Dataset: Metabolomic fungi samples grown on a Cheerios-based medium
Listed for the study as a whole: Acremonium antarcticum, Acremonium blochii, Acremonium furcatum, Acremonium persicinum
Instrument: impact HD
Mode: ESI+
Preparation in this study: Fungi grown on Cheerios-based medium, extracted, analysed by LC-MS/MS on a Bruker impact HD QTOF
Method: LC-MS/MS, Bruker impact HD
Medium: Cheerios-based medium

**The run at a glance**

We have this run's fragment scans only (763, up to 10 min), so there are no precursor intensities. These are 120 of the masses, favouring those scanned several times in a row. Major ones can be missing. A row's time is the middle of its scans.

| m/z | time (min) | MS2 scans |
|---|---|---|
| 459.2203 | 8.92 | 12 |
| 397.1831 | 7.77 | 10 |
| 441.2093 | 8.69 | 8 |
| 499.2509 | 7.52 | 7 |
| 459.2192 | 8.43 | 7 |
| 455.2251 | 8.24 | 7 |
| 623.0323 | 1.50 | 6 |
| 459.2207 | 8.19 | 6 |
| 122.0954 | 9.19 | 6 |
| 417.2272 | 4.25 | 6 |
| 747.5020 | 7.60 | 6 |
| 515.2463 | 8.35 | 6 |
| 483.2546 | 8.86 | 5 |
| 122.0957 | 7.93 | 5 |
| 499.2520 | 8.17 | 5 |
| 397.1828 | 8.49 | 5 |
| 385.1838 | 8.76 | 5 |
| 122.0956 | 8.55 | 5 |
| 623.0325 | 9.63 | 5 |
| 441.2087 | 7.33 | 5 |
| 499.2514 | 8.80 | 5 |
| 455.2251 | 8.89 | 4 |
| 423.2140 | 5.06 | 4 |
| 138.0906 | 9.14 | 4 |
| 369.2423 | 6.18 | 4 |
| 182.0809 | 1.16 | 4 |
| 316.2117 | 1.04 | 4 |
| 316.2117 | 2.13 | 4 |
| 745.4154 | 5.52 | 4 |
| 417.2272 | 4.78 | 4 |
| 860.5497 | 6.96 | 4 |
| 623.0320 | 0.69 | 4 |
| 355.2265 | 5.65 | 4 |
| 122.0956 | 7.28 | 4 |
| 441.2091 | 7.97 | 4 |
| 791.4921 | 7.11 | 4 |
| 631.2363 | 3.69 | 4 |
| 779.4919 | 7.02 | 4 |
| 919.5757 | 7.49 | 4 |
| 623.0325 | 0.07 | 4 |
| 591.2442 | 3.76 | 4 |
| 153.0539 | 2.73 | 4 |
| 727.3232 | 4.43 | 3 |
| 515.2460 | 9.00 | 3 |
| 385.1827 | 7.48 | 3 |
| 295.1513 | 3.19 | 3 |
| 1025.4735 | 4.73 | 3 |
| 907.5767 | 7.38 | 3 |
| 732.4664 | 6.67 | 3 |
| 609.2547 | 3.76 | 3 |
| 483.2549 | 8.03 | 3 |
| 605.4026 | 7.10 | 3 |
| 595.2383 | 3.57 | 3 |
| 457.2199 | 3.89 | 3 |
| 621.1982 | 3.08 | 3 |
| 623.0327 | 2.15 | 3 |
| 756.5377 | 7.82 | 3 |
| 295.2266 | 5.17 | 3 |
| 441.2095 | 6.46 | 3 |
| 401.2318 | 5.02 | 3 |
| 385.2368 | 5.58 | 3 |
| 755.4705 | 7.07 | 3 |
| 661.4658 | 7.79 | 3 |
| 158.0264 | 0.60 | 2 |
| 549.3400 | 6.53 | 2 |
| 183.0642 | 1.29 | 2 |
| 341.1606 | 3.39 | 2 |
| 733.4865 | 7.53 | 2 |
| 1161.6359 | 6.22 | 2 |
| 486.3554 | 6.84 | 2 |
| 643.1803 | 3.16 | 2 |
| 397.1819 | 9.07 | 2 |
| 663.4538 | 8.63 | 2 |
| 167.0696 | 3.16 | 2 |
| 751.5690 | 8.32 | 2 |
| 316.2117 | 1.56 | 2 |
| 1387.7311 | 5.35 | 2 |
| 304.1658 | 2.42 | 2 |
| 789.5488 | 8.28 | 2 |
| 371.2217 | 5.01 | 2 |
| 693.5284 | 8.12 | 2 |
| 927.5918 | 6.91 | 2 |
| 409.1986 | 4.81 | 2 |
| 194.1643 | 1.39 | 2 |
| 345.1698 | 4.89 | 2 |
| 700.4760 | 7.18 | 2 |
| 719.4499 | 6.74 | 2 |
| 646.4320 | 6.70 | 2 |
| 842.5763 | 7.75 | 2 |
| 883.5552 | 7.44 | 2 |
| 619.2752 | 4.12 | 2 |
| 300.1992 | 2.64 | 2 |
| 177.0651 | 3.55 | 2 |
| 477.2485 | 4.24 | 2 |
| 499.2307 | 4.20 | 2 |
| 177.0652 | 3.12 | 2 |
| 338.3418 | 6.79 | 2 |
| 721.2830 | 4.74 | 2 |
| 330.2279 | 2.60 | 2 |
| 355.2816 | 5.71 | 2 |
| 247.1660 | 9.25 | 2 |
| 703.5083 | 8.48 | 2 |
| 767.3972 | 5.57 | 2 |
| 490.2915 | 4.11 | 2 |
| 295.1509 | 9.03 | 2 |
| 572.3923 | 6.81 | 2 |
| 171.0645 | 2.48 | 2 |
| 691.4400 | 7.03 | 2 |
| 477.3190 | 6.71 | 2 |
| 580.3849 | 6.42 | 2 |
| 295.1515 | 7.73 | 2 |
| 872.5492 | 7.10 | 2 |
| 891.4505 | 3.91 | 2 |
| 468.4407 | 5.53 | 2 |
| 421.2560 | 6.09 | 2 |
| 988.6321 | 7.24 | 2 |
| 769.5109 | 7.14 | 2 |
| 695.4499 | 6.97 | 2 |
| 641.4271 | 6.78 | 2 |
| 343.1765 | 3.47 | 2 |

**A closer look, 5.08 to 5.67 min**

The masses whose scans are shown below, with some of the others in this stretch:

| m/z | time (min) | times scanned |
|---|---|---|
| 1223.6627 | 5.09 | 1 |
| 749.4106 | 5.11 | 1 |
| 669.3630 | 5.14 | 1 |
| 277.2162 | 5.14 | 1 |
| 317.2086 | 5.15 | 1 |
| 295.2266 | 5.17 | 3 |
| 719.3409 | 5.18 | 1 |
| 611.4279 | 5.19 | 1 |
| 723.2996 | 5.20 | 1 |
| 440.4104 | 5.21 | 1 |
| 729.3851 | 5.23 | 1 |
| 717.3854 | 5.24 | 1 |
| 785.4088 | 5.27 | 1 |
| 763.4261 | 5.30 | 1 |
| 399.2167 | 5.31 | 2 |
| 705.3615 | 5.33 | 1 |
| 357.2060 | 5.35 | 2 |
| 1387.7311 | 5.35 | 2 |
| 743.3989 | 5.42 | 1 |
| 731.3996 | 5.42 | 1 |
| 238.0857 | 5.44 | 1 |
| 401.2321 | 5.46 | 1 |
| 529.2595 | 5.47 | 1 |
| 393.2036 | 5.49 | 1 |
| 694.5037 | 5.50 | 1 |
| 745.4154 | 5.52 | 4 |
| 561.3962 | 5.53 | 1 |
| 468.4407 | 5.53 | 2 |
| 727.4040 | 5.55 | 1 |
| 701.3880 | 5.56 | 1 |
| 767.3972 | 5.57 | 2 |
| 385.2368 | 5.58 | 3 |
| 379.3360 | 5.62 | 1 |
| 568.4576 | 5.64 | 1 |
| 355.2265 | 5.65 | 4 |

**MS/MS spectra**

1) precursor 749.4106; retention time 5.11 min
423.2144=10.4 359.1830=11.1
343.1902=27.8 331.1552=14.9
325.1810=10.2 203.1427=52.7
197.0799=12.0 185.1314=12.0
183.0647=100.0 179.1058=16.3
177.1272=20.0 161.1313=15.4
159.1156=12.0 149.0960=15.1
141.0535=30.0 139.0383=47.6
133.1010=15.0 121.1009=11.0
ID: Fragments with one fitting formula: 139.0383 C7H7O3+, 133.1010 C10H13+, 121.1009 C9H13+. Formula: undetermined. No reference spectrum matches.

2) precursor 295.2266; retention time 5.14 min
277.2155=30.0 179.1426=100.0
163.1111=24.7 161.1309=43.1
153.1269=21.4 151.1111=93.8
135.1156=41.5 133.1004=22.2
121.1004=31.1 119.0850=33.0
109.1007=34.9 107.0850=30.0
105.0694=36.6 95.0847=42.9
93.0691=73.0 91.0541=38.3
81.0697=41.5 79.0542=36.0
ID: The ion is C18H31O3+.
Peaks:
  79.0542: C6H7+
  81.0697: C6H9+
  91.0541: C7H7+
  93.0691: C7H9+
  95.0847: C7H11+
  105.0694: C8H9+ (C10H22O3 lost)
  107.0850: C8H11+ (C10H20O3 lost)
  109.1007: C8H13+ (C10H18O3 lost)
  119.0850: C9H11+ (C9H20O3 lost)
  121.1004: C9H13+ (C9H18O3 lost)
  133.1004: C10H13+ (C8H18O3 lost)
  135.1156: C10H15+ (C8H16O3 lost)
  151.1111: C10H15O+ (C8H16O2 lost)
  153.1269: C10H17O+ (C8H14O2 lost)
  161.1309: C12H17+ (C6H14O3 lost)
  163.1111: C11H15O+ (C7H16O2 lost)
  179.1426: C12H19O+ (C6H12O2 lost)
  277.2155: C18H29O2+ (H2O lost)

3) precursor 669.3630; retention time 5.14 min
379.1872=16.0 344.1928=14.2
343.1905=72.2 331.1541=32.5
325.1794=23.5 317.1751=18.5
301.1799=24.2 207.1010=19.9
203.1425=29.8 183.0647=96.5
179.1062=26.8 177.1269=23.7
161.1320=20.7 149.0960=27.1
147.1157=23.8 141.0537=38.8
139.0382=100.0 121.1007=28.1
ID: Tentative composition C38H53O10+.
Peaks:
  121.1007: C9H13+
  139.0382: C7H7O3+
  141.0537: C7H9O3+
  147.1157: C11H15+
  149.0960: C10H13O+
  161.1320: C12H17+
  177.1269: C12H17O+
  179.1062: C11H15O2+
  183.0647: C9H11O4+
  203.1425: C14H19O+
  207.1010: C12H15O3+
  325.1794: C21H25O3+

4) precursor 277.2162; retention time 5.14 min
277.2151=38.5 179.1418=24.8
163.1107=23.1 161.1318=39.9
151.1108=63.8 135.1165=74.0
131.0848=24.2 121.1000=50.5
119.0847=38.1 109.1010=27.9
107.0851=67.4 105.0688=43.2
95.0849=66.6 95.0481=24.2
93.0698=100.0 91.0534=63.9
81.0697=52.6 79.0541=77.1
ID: The ion is C18H29O2+.
Peaks:
  79.0541: C6H7+ (C12H22O2 lost)
  81.0697: C6H9+ (C12H20O2 lost)
  91.0534: C7H7+ (C11H22O2 lost)
  93.0698: C7H9+ (C11H20O2 lost)
  95.0481: C6H7O+ (C12H22O lost)
  95.0849: C7H11+ (C11H18O2 lost)
  105.0688: C8H9+ (C10H20O2 lost)
  107.0851: C8H11+ (C10H18O2 lost)
  109.1010: C8H13+ (C10H16O2 lost)
  119.0847: C9H11+ (C9H18O2 lost)
  121.1000: C9H13+ (C9H16O2 lost)
  131.0848: C10H11+ (C8H18O2 lost)
  135.1165: C10H15+ (C8H14O2 lost)
  151.1108: C10H15O+ (C8H14O lost)
  161.1318: C12H17+ (C6H12O2 lost)
  163.1107: C11H15O+ (C7H14O lost)
  179.1418: C12H19O+ (C6H10O lost)
  277.2151: precursor

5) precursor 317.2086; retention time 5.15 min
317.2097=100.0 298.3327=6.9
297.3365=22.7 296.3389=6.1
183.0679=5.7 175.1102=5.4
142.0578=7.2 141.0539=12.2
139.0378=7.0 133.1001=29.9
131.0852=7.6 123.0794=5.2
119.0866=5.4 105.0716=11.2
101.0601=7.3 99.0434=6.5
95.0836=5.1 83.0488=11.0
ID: Fragments with one fitting formula: 141.0539 C7H9O3+, 99.0434 C5H7O2+, 83.0488 C5H7O+. Formula: undetermined. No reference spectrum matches.

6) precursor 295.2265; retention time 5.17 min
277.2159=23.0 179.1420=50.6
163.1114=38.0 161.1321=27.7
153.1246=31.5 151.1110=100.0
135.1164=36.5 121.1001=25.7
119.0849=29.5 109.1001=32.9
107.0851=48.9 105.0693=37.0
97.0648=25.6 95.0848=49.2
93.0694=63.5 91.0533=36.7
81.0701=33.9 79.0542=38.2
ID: C18H31O3+; most likely C18H30O3 as [M+H]+. No structure assigned.
Peaks:
  79.0542: C6H7+
  81.0701: C6H9+
  91.0533: C7H7+
  93.0694: C7H9+
  95.0848: C7H11+
  97.0648: C6H9O+ (C12H22O2 lost)
  105.0693: C8H9+ (C10H22O3 lost)
  107.0851: C8H11+ (C10H20O3 lost)
  109.1001: C8H13+ (C10H18O3 lost)
  119.0849: C9H11+ (C9H20O3 lost)
  121.1001: C9H13+ (C9H18O3 lost)
  135.1164: C10H15+ (C8H16O3 lost)
  151.1110: C10H15O+ (C8H16O2 lost)
  161.1321: C12H17+ (C6H14O3 lost)
  163.1114: C11H15O+ (C7H16O2 lost)
  179.1420: C12H19O+ (C6H12O2 lost)
  277.2159: C18H29O2+ (H2O lost)

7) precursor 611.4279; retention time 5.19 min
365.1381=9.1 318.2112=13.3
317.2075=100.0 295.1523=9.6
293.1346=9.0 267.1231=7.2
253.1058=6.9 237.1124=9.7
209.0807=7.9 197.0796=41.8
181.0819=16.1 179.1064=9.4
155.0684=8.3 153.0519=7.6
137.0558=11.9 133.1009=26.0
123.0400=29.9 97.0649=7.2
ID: Appears at about the same time as scan 6, and the two masses fit one molecule, C18H30O3, as [M+H]+ there and [2M+Na]+ here. A weak lead: FA 18:3;O, C18H30O3, [2M+Na]+. Another ion of the same compound would help confirm this.
Peaks:
  97.0649: C6H9O+
  133.1009: C10H13+
  137.0558: C6H10NaO2+
  153.0519: C6H10NaO3+
  179.1064: C11H15O2+
  181.0819: C8H14NaO3+
  209.0807: C11H13O4+
  253.1058: C13H17O5+
  293.1346: C14H22NaO5+
  295.1523: C16H23O5+
  317.2075: C18H30NaO3+

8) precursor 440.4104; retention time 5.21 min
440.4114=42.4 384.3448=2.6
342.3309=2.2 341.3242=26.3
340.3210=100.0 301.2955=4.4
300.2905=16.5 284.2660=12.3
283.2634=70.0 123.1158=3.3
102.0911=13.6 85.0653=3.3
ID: C27H54NO3+; most likely C27H53NO3 as [M+H]+. No structure assigned.

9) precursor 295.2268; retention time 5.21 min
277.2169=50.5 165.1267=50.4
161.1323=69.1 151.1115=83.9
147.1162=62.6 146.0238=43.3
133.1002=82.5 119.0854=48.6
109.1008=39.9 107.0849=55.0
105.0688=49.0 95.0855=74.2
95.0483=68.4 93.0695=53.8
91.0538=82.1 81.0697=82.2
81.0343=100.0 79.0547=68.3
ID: Elutes with scan 7, and together they fit one molecule, C18H30O3, as [2M+Na]+ there and [M+H]+ here. So this ion is probably C18H31O3+.
Peaks:
  79.0547: C6H7+
  81.0697: C6H9+
  91.0538: C7H7+
  93.0695: C7H9+
  95.0483: C6H7O+
  95.0855: C7H11+
  105.0688: C8H9+ (C10H22O3 lost)
  107.0849: C8H11+ (C10H20O3 lost)
  109.1008: C8H13+ (C10H18O3 lost)
  119.0854: C9H11+ (C9H20O3 lost)
  133.1002: C10H13+ (C8H18O3 lost)
  147.1162: C11H15+ (C7H16O3 lost)
  151.1115: C10H15O+ (C8H16O2 lost)
  161.1323: C12H17+ (C6H14O3 lost)
  165.1267: C11H17O+ (C7H14O2 lost)

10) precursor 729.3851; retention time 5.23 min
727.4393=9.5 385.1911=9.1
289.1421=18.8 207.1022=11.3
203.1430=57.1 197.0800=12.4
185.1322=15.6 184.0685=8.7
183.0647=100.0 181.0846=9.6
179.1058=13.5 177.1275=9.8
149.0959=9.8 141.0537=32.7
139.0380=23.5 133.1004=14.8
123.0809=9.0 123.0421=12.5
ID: Fragments with one fitting formula: 149.0959 C10H13O+, 141.0537 C7H9O3+, 139.0380 C7H7O3+, 133.1004 C10H13+. Formula: undetermined. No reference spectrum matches.

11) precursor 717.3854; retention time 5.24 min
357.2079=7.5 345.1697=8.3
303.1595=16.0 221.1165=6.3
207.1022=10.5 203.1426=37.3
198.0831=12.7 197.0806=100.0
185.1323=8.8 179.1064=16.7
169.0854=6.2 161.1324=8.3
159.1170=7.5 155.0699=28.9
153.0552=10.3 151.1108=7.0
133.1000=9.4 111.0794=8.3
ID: Fragments with one fitting formula: 169.0854 C9H13O3+, 155.0699 C8H11O3+, 151.1108 C10H15O+. Formula: undetermined. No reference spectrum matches.

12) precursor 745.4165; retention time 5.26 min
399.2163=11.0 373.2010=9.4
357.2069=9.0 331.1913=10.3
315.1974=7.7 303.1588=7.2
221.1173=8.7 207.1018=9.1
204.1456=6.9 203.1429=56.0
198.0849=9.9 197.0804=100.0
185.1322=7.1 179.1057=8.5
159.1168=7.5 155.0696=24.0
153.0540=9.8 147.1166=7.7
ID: Fragments with one fitting formula: 155.0696 C8H11O3+, 153.0540 C8H9O3+, 147.1166 C11H15+. Formula: undetermined. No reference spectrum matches.

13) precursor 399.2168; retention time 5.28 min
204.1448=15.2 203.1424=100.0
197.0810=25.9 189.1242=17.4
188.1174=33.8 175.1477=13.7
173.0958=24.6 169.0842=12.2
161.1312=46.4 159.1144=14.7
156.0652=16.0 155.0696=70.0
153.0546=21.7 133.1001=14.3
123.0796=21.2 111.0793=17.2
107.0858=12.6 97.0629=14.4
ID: The ion is C24H31O5+.
Peaks:
  107.0858: C8H11+
  111.0793: C7H11O+
  133.1001: C10H13+
  153.0546: C8H9O3+
  155.0696: C8H11O3+
  161.1312: C12H17+
  173.0958: C12H13O+
  175.1477: C13H19+
  203.1424: C14H19O+ (C10H12O4 lost)

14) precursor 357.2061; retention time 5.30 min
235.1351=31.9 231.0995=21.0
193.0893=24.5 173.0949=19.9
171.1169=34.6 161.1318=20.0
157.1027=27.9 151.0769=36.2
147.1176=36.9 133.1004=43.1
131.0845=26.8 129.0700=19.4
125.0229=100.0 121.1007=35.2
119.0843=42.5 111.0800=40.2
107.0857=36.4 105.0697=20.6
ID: Tentative composition C22H29O4+.
Peaks:
  105.0697: C8H9+
  107.0857: C8H11+
  111.0800: C7H11O+
  119.0843: C9H11+
  121.1007: C9H13+
  125.0229: C6H5O3+
  129.0700: C10H9+
  131.0845: C10H11+
  133.1004: C10H13+
  161.1318: C12H17+ (C10H12O4 lost)
  171.1169: C13H15+ (C9H14O4 lost)
  173.0949: C12H13O+ (C10H16O3 lost)

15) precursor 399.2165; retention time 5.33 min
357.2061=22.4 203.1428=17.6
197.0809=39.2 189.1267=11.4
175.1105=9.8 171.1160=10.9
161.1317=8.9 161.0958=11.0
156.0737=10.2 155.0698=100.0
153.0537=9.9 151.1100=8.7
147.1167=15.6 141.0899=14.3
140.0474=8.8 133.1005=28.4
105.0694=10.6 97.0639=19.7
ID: The ion is C24H31O5+. Class: Fatty Acyls.
Chance of each structure:
  Penicyrone B, COc1c(C)c(C(C)(O)C=C(C)C(O)C(C)=CC2(C)OC(C)C3(C)OC23)oc(=O)c1C as [M+H-2H2O]+: 0.22
  Verrucosidin, COc1c(C)c(C2(C)OC2C(C)=CC(C)=CC2(C)OC(C)C3(C)OC23)oc(=O)c1C as [M+H-H2O]+: 0.19
  Verrucosidinol, COc1c(C)c(C(C)(O)C(O)C(C)=CC(C)=CC2(C)OC(C)C3(C)OC23)oc(=O)c1C as [M+H-2H2O]+: 0.16
  not listed: 0.43
Peaks:
  97.0639: C6H9O+
  105.0694: C8H9+
  133.1005: C10H13+
  141.0899: C8H13O2+
  147.1167: C11H15+
  153.0537: C8H9O3+
  155.0698: C8H11O3+
  161.0958: C11H13O+
  161.1317: C12H17+
  171.1160: C13H15+
  175.1105: C12H15O+
  189.1267: C13H17O+
  203.1428: C14H19O+ (C10H12O4 lost)

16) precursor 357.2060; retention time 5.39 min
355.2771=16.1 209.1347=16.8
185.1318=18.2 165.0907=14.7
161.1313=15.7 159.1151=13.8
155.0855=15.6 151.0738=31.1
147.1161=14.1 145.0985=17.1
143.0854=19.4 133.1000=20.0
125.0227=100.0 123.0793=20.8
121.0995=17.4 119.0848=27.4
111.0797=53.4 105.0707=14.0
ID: Tentative composition C22H29O4+.
Peaks:
  111.0797: C7H11O+
  119.0848: C9H11+
  125.0227: C6H5O3+
  133.1000: C10H13+
  143.0854: C11H11+
  147.1161: C11H15+
  155.0855: C12H11+
  161.1313: C12H17+ (C10H12O4 lost)
  165.0907: C10H13O2+ (C12H16O2 lost)
  185.1318: C14H17+ (C8H12O4 lost)

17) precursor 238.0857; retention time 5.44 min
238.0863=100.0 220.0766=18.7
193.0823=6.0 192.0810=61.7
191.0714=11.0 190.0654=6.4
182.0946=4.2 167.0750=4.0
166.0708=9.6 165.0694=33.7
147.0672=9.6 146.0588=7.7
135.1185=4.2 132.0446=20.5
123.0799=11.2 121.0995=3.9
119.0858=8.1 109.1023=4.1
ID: Fragments with one fitting formula: 165.0694 C13H9+. Formula: undetermined. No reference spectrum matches.

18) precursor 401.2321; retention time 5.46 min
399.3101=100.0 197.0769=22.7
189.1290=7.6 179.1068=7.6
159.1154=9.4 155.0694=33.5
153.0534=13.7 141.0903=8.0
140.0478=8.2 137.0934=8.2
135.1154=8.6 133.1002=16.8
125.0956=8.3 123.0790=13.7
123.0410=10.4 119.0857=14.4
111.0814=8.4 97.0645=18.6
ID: Tentative composition C24H33O5+.

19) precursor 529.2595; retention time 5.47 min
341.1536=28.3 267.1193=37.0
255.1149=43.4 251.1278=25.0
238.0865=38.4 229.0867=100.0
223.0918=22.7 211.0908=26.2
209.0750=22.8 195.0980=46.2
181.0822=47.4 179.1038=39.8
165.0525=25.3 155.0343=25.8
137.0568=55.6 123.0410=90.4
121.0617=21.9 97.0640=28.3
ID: Fragments with one fitting formula: 97.0640 C6H9O+. Formula: undetermined. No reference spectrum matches.

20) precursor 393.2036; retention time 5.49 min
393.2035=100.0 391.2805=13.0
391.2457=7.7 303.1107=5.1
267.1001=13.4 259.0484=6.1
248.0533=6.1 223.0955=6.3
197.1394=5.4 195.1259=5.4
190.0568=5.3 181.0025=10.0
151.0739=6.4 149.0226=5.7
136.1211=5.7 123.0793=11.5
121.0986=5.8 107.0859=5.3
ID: Tentative composition C23H30NaO4+. Another ion of the same compound would help confirm this.

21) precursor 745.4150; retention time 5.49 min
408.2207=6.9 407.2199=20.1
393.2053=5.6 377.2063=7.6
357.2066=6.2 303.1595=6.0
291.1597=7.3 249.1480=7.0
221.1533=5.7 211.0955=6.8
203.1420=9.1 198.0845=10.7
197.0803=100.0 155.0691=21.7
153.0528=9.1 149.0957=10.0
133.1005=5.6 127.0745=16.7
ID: Fragments with one fitting formula: 149.0957 C10H13O+, 133.1005 C10H13+, 127.0745 C7H11O2+. Formula: undetermined. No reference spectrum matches.

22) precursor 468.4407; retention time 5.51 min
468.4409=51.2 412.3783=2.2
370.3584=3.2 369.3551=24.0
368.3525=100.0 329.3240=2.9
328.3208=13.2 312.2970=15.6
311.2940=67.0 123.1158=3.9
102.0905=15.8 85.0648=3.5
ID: The ion is C29H58NO3+.

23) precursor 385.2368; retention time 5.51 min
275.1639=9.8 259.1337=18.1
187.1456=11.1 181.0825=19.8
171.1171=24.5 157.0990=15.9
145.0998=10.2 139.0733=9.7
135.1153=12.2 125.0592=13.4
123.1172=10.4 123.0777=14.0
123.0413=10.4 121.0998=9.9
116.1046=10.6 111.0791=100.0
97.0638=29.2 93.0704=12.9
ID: Tentative composition C24H33O4+. A better scan would help confirm this.
Chance of each structure for C24H32O4 [M+H]+:
  Etynodiol diacetate, C#CC1(OC(C)=O)CCC2C3CCC4=CC(OC(C)=O)CCC4C3CCC21C: 0.24
  Megestrol acetate, CC(=O)OC1(C(C)=O)CCC2C3C=C(C)C4=CC(=O)CCC4(C)C3CCC21C: 0.05
  Scillarenin, CC12CCC(O)C=C1CCC1C2CCC2(C)C(c3ccc(=O)oc3)CCC12O: 0.04
  not listed: 0.67
Peaks:
  93.0704: C7H9+
  97.0638: C6H9O+
  111.0791: C7H11O+
  121.0998: C9H13+
  123.1172: C9H15+
  125.0592: C7H9O2+
  145.0998: C11H13+
  171.1171: C13H15+
  275.1639: C17H23O3+ (C7H10O lost)

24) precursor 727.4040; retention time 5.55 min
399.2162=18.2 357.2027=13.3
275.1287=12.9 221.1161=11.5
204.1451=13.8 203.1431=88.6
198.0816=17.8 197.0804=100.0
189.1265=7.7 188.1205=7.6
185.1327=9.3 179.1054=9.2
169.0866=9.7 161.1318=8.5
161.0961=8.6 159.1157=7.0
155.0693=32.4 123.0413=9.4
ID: Fragments with one fitting formula: 161.1318 C12H17+, 155.0693 C8H11O3+. Formula: undetermined. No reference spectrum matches.

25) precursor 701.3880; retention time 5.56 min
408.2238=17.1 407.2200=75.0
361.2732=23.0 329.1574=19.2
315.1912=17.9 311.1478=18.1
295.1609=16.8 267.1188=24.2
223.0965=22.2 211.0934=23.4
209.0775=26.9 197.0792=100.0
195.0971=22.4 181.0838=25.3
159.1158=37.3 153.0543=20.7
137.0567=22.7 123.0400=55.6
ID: Fragments with one fitting formula: 159.1158 C12H15+, 153.0543 C8H9O3+. Formula candidates: C38H52F3N4O5+ 0.41. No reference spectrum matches.

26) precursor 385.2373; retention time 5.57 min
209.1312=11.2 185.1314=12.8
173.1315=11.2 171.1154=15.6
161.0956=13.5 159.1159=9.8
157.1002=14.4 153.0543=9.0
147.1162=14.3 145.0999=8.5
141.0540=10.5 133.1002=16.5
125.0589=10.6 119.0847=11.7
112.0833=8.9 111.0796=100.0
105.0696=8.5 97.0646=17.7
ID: Tentative composition C24H33O4+.
Chance of each structure for C24H32O4 [M+H]+:
  Etynodiol diacetate, C#CC1(OC(C)=O)CCC2C3CCC4=CC(OC(C)=O)CCC4C3CCC21C: 0.34
  Megestrol acetate, CC(=O)OC1(C(C)=O)CCC2C3C=C(C)C4=CC(=O)CCC4(C)C3CCC21C: 0.08
  Scillarenin, CC12CCC(O)C=C1CCC1C2CCC2(C)C(c3ccc(=O)oc3)CCC12O: 0.05
  not listed: 0.53
Peaks:
  97.0646: C6H9O+
  105.0696: C8H9+
  111.0796: C7H11O+
  119.0847: C9H11+
  125.0589: C7H9O2+
  133.1002: C10H13+
  141.0540: C7H9O3+
  145.0999: C11H13+
  147.1162: C11H15+
  153.0543: C8H9O3+
  157.1002: C12H13+
  159.1159: C12H15+
  161.0956: C11H13O+
  171.1154: C13H15+
  173.1315: C13H17+
  185.1314: C14H17+
  209.1312: C16H17+ (C8H16O4 lost)

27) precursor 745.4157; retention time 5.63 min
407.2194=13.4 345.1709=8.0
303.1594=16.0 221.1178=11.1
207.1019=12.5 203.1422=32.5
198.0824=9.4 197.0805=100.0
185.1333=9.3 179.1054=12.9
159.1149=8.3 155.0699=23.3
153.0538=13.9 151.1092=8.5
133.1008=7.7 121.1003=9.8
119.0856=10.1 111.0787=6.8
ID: Fragments with one fitting formula: 155.0699 C8H11O3+, 153.0538 C8H9O3+, 133.1008 C10H13+, 121.1003 C9H13+. Formula: undetermined. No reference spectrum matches.

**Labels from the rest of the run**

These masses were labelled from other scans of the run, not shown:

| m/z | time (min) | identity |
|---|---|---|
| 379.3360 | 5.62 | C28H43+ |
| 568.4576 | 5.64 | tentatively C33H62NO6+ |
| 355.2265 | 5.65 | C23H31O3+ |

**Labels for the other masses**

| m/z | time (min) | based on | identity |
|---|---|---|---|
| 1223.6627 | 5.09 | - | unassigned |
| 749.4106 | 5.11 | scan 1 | unassigned |
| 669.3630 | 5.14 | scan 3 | tentatively C38H53O10+ |
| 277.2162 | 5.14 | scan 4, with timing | probably [M+H-H2O]+ of the molecule that gives 611.4279 (tentatively FA 18:3;O) |
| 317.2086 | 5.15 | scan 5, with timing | probably [M+Na]+ of the molecule that gives 611.4279 (tentatively FA 18:3;O) |
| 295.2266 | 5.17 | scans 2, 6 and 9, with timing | probably [M+H]+ of the molecule that gives 611.4279 (tentatively FA 18:3;O) |
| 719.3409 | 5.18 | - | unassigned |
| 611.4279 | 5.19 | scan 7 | tentatively FA 18:3;O, C18H30O3 [2M+Na]+ |
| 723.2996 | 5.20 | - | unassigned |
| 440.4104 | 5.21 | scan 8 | probably C27H53NO3 [M+H]+ |
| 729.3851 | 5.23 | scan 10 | unassigned |
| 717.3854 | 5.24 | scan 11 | unassigned |
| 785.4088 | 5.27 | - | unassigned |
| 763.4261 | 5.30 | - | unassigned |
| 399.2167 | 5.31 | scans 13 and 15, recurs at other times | C24H31O5+ (perhaps background, or a peak's tail) |
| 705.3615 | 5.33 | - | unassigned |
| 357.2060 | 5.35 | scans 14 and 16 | tentatively C22H29O4+ |
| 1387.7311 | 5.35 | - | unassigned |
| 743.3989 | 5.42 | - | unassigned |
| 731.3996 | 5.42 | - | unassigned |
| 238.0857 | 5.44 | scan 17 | unassigned |
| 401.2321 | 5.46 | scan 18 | tentatively C24H33O5+ |
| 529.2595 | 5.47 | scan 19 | unassigned |
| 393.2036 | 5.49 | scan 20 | tentatively C23H30NaO4+ |
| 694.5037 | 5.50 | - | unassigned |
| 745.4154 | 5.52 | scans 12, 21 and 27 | unassigned |
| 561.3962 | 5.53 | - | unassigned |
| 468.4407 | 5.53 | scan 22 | probably C29H58NO3+ |
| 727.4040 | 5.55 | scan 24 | unassigned |
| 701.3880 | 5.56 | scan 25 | unassigned |
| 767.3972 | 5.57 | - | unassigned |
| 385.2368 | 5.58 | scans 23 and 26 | tentatively C24H33O4+ |

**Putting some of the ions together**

- At 5.19 min, 4 masses probably come from one molecule, tentatively FA 18:3;O (C18H30O3): 611.4279 [2M+Na]+, 295.2266 [M+H]+, 317.2086 [M+Na]+ and 277.2162 [M+H-H2O]+.